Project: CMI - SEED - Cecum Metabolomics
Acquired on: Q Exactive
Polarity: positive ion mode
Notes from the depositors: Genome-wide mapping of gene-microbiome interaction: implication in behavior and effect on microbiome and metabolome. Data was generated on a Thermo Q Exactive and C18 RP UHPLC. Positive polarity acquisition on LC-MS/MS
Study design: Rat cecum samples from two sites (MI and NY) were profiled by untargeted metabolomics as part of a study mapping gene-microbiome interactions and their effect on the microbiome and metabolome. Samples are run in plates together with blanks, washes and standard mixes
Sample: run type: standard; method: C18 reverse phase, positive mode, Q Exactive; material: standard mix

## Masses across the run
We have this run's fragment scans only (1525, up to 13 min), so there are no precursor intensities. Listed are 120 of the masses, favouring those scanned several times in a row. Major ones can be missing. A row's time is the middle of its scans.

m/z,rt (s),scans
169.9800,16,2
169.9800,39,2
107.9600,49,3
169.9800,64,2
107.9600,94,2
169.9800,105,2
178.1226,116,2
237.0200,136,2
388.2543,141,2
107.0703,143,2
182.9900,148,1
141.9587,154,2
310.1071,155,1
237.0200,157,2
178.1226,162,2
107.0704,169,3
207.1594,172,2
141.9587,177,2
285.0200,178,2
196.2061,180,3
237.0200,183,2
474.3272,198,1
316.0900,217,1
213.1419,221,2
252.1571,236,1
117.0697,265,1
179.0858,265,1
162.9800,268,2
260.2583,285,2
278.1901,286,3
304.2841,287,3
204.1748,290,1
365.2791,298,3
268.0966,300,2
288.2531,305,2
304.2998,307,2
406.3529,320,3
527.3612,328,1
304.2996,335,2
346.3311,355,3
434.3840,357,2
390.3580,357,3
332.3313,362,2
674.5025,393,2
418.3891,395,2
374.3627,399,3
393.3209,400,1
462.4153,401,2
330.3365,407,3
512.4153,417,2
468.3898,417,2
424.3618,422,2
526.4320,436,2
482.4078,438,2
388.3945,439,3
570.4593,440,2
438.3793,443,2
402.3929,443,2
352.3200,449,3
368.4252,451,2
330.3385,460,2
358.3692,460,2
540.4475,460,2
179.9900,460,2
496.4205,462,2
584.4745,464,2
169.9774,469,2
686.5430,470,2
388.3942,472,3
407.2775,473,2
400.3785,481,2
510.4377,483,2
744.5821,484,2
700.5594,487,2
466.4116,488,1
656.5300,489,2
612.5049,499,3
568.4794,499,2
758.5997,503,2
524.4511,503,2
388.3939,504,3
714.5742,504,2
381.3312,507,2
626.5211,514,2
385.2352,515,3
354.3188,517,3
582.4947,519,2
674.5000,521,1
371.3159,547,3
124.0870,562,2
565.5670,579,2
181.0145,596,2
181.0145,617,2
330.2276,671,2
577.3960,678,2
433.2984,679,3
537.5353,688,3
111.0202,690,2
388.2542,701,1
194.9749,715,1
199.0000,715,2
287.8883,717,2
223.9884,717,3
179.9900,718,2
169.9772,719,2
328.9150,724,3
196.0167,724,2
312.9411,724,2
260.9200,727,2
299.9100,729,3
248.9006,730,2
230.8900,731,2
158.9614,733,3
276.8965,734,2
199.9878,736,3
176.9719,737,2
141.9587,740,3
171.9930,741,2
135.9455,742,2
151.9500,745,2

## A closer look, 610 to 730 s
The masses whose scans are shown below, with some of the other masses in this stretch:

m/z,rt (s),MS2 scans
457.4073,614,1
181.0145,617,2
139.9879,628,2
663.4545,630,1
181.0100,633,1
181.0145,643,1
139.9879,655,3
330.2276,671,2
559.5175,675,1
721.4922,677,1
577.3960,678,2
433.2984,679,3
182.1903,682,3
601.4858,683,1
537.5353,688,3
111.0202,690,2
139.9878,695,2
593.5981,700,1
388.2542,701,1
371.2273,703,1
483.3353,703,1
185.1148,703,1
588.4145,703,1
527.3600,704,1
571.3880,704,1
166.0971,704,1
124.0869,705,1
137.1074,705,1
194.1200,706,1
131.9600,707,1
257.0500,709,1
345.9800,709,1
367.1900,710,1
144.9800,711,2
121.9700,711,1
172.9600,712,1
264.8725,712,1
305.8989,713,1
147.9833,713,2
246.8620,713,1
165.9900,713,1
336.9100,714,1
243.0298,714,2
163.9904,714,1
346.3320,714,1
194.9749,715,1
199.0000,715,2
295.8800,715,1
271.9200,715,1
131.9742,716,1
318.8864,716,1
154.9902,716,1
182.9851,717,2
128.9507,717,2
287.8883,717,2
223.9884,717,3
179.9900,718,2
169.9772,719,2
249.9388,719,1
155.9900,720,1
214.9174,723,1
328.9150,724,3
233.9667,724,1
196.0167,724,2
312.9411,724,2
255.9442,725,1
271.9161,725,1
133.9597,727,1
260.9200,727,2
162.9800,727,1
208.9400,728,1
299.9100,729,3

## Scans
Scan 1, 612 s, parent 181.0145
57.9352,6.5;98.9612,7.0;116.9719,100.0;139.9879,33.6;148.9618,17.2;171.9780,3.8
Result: Reads as inorganic or metal-containing ion. Estimated probability 0.80.

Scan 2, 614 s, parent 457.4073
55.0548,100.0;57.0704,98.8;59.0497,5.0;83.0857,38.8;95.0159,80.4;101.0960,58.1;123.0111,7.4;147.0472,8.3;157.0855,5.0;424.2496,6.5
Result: By mass alone: 101.0960 C6H13O+, 83.0857 C6H11+, 57.0704 C4H9+, 55.0548 C4H7+. Ranked ion formulas (unconfirmed): C28H57O2S+, score 0.16.

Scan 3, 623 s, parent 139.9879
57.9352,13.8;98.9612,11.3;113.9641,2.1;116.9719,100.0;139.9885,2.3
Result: Reads as inorganic or metal-containing ion. Estimated probability 0.80.

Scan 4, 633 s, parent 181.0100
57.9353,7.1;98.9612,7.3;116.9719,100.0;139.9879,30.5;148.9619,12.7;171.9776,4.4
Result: Reads as inorganic or metal-containing ion. Estimated probability 0.80.

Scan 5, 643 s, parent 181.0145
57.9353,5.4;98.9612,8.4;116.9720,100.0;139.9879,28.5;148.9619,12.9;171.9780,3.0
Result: Reads as inorganic or metal-containing ion. Estimated probability 0.80.

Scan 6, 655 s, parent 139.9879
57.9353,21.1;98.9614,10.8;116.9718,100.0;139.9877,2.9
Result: Reads as inorganic or metal-containing ion. Estimated probability 0.80.

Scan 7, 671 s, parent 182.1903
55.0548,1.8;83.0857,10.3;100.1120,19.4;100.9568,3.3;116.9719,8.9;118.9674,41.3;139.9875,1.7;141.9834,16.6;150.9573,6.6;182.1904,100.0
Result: The ion is C12H24N+.

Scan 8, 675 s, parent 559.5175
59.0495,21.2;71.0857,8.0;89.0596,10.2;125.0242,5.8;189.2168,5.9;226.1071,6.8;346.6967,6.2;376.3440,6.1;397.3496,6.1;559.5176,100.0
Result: Tentatively N-[2-(hexadecanoylamino)ethyl]hexadecanamide, CCCCCCCCCCCCCCCC(=O)NCCNC(=O)CCCCCCCCCCCCCCC or a related isomer (C34H68N2O2, [M+Na]+). This ion alone may not settle the call. Estimated probability 0.61.
Peak formulas, by exact mass: 59.0495: C3H7O+; 71.0857: C5H11+; 559.5176: C34H68N2NaO2+ (precursor)

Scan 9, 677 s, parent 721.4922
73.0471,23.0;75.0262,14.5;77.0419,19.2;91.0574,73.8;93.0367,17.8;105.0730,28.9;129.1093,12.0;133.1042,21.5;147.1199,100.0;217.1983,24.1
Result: Unassigned.

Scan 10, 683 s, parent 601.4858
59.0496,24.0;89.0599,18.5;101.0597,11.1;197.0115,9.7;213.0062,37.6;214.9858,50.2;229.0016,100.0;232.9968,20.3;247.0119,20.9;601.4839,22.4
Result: By mass alone: 101.0597 C5H9O2+, 89.0599 C4H9O2+, 59.0496 C3H7O+.

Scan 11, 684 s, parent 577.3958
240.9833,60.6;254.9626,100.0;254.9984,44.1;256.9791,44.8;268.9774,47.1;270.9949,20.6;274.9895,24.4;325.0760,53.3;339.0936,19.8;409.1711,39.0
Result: Unassigned.

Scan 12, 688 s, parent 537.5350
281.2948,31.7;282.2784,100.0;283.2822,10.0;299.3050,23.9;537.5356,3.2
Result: Tentatively N-[2-(hexadecanoylamino)ethyl]hexadecanamide, CCCCCCCCCCCCCCCC(=O)NCCNC(=O)CCCCCCCCCCCCCCC or a related isomer (C34H68N2O2, [M+H]+). Estimated probability 0.68. Class: Fatty Acyls.
Peak formulas, by exact mass: 281.2948: C18H37N2+; 282.2784: C18H36NO+; 299.3050: C18H39N2O+; 537.5356: C34H69N2O2+ (precursor)

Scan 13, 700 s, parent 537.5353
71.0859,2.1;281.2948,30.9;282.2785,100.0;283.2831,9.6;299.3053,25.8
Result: Tentatively N-[2-(hexadecanoylamino)ethyl]hexadecanamide, CCCCCCCCCCCCCCCC(=O)NCCNC(=O)CCCCCCCCCCCCCCC or a related isomer (C34H68N2O2, [M+H]+). Estimated probability 0.68. Class: Fatty Acyls.
Peak formulas, by exact mass: 281.2948: C18H37N2+; 282.2785: C18H36NO+; 299.3053: C18H39N2O+

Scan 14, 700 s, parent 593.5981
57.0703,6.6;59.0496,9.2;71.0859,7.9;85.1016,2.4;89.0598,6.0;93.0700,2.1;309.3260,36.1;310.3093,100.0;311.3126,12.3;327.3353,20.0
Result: The ion is C38H77N2O2+.

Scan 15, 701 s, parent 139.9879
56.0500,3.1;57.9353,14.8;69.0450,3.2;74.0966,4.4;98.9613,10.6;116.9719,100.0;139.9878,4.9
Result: Reads as inorganic or metal-containing ion. This scan alone may not settle the call. Estimated probability 0.78.

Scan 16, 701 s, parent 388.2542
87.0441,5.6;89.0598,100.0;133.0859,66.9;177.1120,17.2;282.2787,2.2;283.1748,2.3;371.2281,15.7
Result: Octaethylene glycol, OCCOCCOCCOCCOCCOCCOCCOCCO or a close isomer (C16H34O9, [M+NH4]+). Estimated probability 0.92. Class: Organooxygen compounds.
Peak formulas, by exact mass: 87.0441: C4H7O2+; 89.0598: C4H9O2+; 133.0859: C6H13O3+; 177.1120: C8H17O4+; 371.2281: C16H35O9+
Chance of each structure for C16H34O9 [M+NH4]+: Octaethylene glycol, OCCOCCOCCOCCOCCOCCOCCOCCO (45%); none of these (55%)

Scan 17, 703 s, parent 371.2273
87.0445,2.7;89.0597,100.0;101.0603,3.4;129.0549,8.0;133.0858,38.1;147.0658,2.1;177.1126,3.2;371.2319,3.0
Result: Comes out with scan 16, and the two masses fit one molecule, C16H34O9, as [M+NH4]+ there and [M+H]+ here. So this ion is probably C16H35O9+.
Peak formulas, by exact mass: 89.0597: C4H9O2+; 129.0549: C6H9O3+; 133.0858: C6H13O3+; 371.2319: C16H35O9+ (precursor)

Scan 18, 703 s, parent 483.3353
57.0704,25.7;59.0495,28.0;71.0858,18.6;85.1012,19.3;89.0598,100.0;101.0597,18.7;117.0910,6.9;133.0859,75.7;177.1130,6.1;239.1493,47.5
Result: Tentative composition C24H51O7S+. Estimated probability 0.53.
Peak formulas, by exact mass: 57.0704: C4H9+; 59.0495: C3H7O+; 71.0858: C5H11+; 85.1012: C6H13+; 101.0597: C5H9O2+; 117.0910: C6H13O2+; 239.1493: C10H23O6+

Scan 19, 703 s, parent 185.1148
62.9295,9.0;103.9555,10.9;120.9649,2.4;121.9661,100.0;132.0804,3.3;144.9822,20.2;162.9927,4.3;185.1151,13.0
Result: Reads as inorganic or metal-containing ion. Estimated probability 0.80.

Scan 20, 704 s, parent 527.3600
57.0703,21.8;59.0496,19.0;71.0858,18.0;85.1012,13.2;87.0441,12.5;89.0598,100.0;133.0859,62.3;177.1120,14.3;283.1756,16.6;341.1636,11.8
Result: By mass alone: 133.0859 C6H13O3+, 89.0598 C4H9O2+, 87.0441 C4H7O2+, 85.1012 C6H13+, 71.0858 C5H11+, 59.0496 C3H7O+, 57.0703 C4H9+.

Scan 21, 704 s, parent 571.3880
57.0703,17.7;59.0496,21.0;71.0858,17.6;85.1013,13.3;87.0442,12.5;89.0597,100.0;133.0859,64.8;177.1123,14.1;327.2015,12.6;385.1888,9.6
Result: By mass alone: 133.0859 C6H13O3+, 89.0597 C4H9O2+, 87.0442 C4H7O2+, 85.1013 C6H13+, 71.0858 C5H11+, 59.0496 C3H7O+, 57.0703 C4H9+.

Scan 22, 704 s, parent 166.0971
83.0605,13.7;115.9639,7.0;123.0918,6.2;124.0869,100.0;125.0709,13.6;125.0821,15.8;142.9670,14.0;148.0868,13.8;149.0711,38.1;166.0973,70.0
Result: Likely formula C8H11N3O ([M+H]+, ion C8H12N3O+). Estimated probability 0.85.
Peak formulas, by exact mass: 83.0605: C4H7N2+; 123.0918: C7H11N2+; 124.0869: C6H10N3+; 125.0709: C6H9N2O+; 148.0868: C8H10N3+; 149.0711: C8H9N2O+; 166.0973: C8H12N3O+ (precursor)
Chance of each structure for C8H11N3O [M+H]+: N-(2,5-dimethylpyrimidin-4-yl)acetamide, CC(=O)Nc1nc(C)ncc1C (in silico) (8%); N-(4,6-dimethylpyrimidin-2-yl)acetamide, CC(=O)Nc1nc(C)cc(C)n1 (4%); none of these (88%)

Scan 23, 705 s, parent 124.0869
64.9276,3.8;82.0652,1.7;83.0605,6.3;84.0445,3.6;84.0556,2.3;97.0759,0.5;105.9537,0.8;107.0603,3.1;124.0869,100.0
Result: The ion is C6H10N3+. Estimated probability 1.00. Class: Diazines.
Peak formulas, by exact mass: 82.0652: C5H8N+; 83.0605: C4H7N2+; 84.0556: C3H6N3+; 97.0759: C5H9N2+; 107.0603: C6H7N2+; 124.0869: C6H10N3+ (precursor)

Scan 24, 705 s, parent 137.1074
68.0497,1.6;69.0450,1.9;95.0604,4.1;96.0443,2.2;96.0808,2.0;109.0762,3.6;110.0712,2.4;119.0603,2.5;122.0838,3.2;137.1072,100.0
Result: The ion is C8H13N2+. Estimated probability 1.00. Class: Diazines.
Peak formulas, by exact mass: 68.0497: C4H6N+; 69.0450: C3H5N2+; 95.0604: C5H7N2+; 96.0808: C6H10N+; 109.0762: C6H9N2+; 122.0838: C7H10N2+•; 137.1072: C8H13N2+ (precursor)

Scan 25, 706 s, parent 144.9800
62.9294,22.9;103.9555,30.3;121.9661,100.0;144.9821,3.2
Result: Reads as inorganic or metal-containing ion. This scan alone may not settle the call. Estimated probability 0.78.

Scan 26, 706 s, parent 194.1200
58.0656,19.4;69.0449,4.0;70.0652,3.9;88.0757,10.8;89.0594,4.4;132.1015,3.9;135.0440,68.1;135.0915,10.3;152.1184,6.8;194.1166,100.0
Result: Likely formula C11H15NO2 ([M+H]+, ion C11H16NO2+). Estimated probability 0.85.
Peak formulas, by exact mass: 58.0656: C3H8N+; 70.0652: C4H8N+; 88.0757: C4H10NO+; 135.0440: C8H7O2+; 194.1166: C11H16NO2+ (precursor)

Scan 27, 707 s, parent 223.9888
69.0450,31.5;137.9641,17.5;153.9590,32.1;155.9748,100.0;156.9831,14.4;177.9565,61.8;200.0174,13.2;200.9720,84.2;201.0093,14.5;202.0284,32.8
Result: Reads as inorganic or metal-containing ion. Estimated probability 0.80.

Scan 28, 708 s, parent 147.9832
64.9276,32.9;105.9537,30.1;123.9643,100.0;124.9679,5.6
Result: Reads as inorganic or metal-containing ion. Estimated probability 0.80.

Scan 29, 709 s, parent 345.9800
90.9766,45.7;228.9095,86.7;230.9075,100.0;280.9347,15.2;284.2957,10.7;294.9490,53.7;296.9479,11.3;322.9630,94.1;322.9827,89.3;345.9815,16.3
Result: Reads as inorganic or metal-containing ion. Estimated probability 0.80.

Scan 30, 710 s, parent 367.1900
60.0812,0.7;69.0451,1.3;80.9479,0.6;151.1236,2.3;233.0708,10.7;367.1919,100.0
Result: By mass alone: 151.1236 C9H15N2+, 69.0451 C3H5N2+, 60.0812 C3H10N+.

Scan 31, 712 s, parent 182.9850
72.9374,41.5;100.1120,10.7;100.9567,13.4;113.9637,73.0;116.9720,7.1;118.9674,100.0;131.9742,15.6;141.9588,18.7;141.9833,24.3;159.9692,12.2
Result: Reads as inorganic or metal-containing ion. Estimated probability 0.80.

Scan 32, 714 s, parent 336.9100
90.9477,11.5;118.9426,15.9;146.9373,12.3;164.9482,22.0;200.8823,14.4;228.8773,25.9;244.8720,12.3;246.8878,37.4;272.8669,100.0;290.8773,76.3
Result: Reads as inorganic or metal-containing ion. Estimated probability 0.80.

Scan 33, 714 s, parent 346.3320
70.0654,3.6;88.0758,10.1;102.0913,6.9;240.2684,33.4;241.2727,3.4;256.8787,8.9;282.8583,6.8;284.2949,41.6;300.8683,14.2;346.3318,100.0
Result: Tentatively 2-[2-(2-hydroxyethoxy)ethyl-tetradecylamino]ethanol, CCCCCCCCCCCCCCN(CCO)CCOCCO or a related isomer (C20H43NO3, [M+H]+). Estimated probability 0.51.
Peak formulas, by exact mass: 70.0654: C4H8N+; 88.0758: C4H10NO+; 102.0913: C5H12NO+; 240.2684: C16H34N+; 284.2949: C18H38NO+; 346.3318: C20H44NO3+ (precursor)
Chance of each structure for C20H43NO3 [M+H]+: 2-[2-(2-hydroxyethoxy)ethyl-tetradecylamino]ethanol, CCCCCCCCCCCCCCN(CCO)CCOCCO (27%); none of these (73%)

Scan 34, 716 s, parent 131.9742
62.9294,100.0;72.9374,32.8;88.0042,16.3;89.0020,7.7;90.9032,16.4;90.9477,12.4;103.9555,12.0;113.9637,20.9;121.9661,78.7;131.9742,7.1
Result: Reads as inorganic or metal-containing ion. Estimated probability 0.80.

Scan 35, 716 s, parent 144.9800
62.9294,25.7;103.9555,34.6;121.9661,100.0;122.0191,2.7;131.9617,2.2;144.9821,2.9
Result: Reads as inorganic or metal-containing ion. This scan alone may not settle the call. Estimated probability 0.78.

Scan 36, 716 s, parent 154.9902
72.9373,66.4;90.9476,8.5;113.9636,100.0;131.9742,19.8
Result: Reads as inorganic or metal-containing ion. Estimated probability 0.80.

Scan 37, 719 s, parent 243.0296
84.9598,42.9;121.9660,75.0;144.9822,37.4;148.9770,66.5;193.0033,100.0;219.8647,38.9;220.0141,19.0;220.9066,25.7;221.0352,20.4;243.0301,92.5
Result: Reads as inorganic or metal-containing ion. Estimated probability 0.65.

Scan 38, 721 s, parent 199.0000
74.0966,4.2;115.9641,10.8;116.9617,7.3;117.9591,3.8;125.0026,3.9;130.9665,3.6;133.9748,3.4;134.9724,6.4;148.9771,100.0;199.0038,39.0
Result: Reads as inorganic or metal-containing ion. Estimated probability 0.80.

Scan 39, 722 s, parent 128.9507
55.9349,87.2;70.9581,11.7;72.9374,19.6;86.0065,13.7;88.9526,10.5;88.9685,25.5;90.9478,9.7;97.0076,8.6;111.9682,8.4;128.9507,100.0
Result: Reads as inorganic or metal-containing ion. Estimated probability 0.80.

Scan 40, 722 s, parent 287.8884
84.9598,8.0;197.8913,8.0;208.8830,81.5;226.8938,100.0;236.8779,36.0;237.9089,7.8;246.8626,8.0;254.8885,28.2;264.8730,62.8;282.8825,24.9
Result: Reads as inorganic or metal-containing ion. Estimated probability 0.80.

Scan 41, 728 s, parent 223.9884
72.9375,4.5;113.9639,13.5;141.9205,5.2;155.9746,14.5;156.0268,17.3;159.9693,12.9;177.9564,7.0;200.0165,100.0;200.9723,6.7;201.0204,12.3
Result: Reads as inorganic or metal-containing ion. Estimated probability 0.80.

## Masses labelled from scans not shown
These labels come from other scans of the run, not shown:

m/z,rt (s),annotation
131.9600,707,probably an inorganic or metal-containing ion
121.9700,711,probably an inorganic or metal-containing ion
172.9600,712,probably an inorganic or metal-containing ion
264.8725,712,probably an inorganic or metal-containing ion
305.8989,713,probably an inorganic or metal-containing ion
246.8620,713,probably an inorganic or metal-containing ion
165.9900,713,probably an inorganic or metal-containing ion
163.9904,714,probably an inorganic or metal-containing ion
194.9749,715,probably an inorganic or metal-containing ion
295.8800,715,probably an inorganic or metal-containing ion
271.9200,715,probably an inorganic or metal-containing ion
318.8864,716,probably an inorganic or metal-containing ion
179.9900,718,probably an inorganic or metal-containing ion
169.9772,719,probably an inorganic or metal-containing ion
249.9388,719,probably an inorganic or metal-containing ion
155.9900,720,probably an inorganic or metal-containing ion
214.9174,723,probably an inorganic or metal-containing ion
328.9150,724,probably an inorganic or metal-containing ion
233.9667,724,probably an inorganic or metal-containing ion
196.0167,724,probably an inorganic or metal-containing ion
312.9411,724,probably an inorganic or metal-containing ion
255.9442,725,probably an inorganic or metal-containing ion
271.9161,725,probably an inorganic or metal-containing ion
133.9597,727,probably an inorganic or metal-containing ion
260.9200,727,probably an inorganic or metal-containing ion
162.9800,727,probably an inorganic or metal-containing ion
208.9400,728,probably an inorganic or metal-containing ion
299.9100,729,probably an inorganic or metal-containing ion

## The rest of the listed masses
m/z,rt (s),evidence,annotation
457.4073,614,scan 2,unknown
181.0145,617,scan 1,probably an inorganic or metal-containing ion
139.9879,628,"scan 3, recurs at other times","probably an inorganic or metal-containing ion (perhaps background, or a peak's tail)"
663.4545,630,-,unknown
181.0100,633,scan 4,probably an inorganic or metal-containing ion
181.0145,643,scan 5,probably an inorganic or metal-containing ion
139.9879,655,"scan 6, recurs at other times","probably an inorganic or metal-containing ion (perhaps background, or a peak's tail)"
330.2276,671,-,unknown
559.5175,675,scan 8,"tentatively N-[2-(hexadecanoylamino)ethyl]hexadecanamide or an isomer, C34H68N2O2 [M+Na]+, usually a lab contaminant"
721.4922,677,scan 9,unknown
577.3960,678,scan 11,unknown
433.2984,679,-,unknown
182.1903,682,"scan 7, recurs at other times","probably C12H24N+ (perhaps background, or a peak's tail)"
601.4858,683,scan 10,unknown
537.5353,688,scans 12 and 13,"tentatively N-[2-(hexadecanoylamino)ethyl]hexadecanamide or an isomer, C34H68N2O2 [M+H]+, usually a lab contaminant"
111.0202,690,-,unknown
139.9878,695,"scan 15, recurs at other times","probably an inorganic or metal-containing ion (perhaps background, or a peak's tail)"
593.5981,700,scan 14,probably C38H77N2O2+
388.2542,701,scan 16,"Octaethylene glycol or an isomer, C16H34O9 [M+NH4]+, usually a lab contaminant"
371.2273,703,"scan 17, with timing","probably [M+H]+ of the molecule that gives 388.2542 (Octaethylene glycol or an isomer), usually a lab contaminant"
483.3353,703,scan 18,tentatively C24H51O7S+
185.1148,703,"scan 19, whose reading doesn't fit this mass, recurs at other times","unknown (perhaps background, or a peak's tail)"
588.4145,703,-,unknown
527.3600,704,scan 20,unknown
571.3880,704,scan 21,unknown
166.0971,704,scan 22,probably C8H11N3O [M+H]+
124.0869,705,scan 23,C6H10N3+
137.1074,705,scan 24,C8H13N2+
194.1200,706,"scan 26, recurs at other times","probably C11H15NO2 [M+H]+ (perhaps background, or a peak's tail)"
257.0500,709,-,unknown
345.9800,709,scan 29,probably an inorganic or metal-containing ion
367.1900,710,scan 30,unknown
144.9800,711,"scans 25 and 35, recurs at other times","probably an inorganic or metal-containing ion (perhaps background, or a peak's tail)"
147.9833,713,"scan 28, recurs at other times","probably an inorganic or metal-containing ion (perhaps background, or a peak's tail)"
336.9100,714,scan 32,probably an inorganic or metal-containing ion
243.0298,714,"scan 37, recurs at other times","probably an inorganic or metal-containing ion (perhaps background, or a peak's tail)"
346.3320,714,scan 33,"tentatively 2-[2-(2-hydroxyethoxy)ethyl-tetradecylamino]ethanol or an isomer, C20H43NO3 [M+H]+, usually a lab contaminant"
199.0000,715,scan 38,probably an inorganic or metal-containing ion
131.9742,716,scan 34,probably an inorganic or metal-containing ion
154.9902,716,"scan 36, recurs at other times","probably an inorganic or metal-containing ion (perhaps background, or a peak's tail)"
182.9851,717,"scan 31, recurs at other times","probably an inorganic or metal-containing ion (perhaps background, or a peak's tail)"
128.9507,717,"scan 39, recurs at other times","probably an inorganic or metal-containing ion (perhaps background, or a peak's tail)"
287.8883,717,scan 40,probably an inorganic or metal-containing ion
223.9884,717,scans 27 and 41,probably an inorganic or metal-containing ion

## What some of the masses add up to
- At 701 s, 2 masses probably come from one molecule, Octaethylene glycol or an isomer (C16H34O9), usually a lab contaminant: 388.2542 [M+NH4]+ and 371.2273 [M+H]+.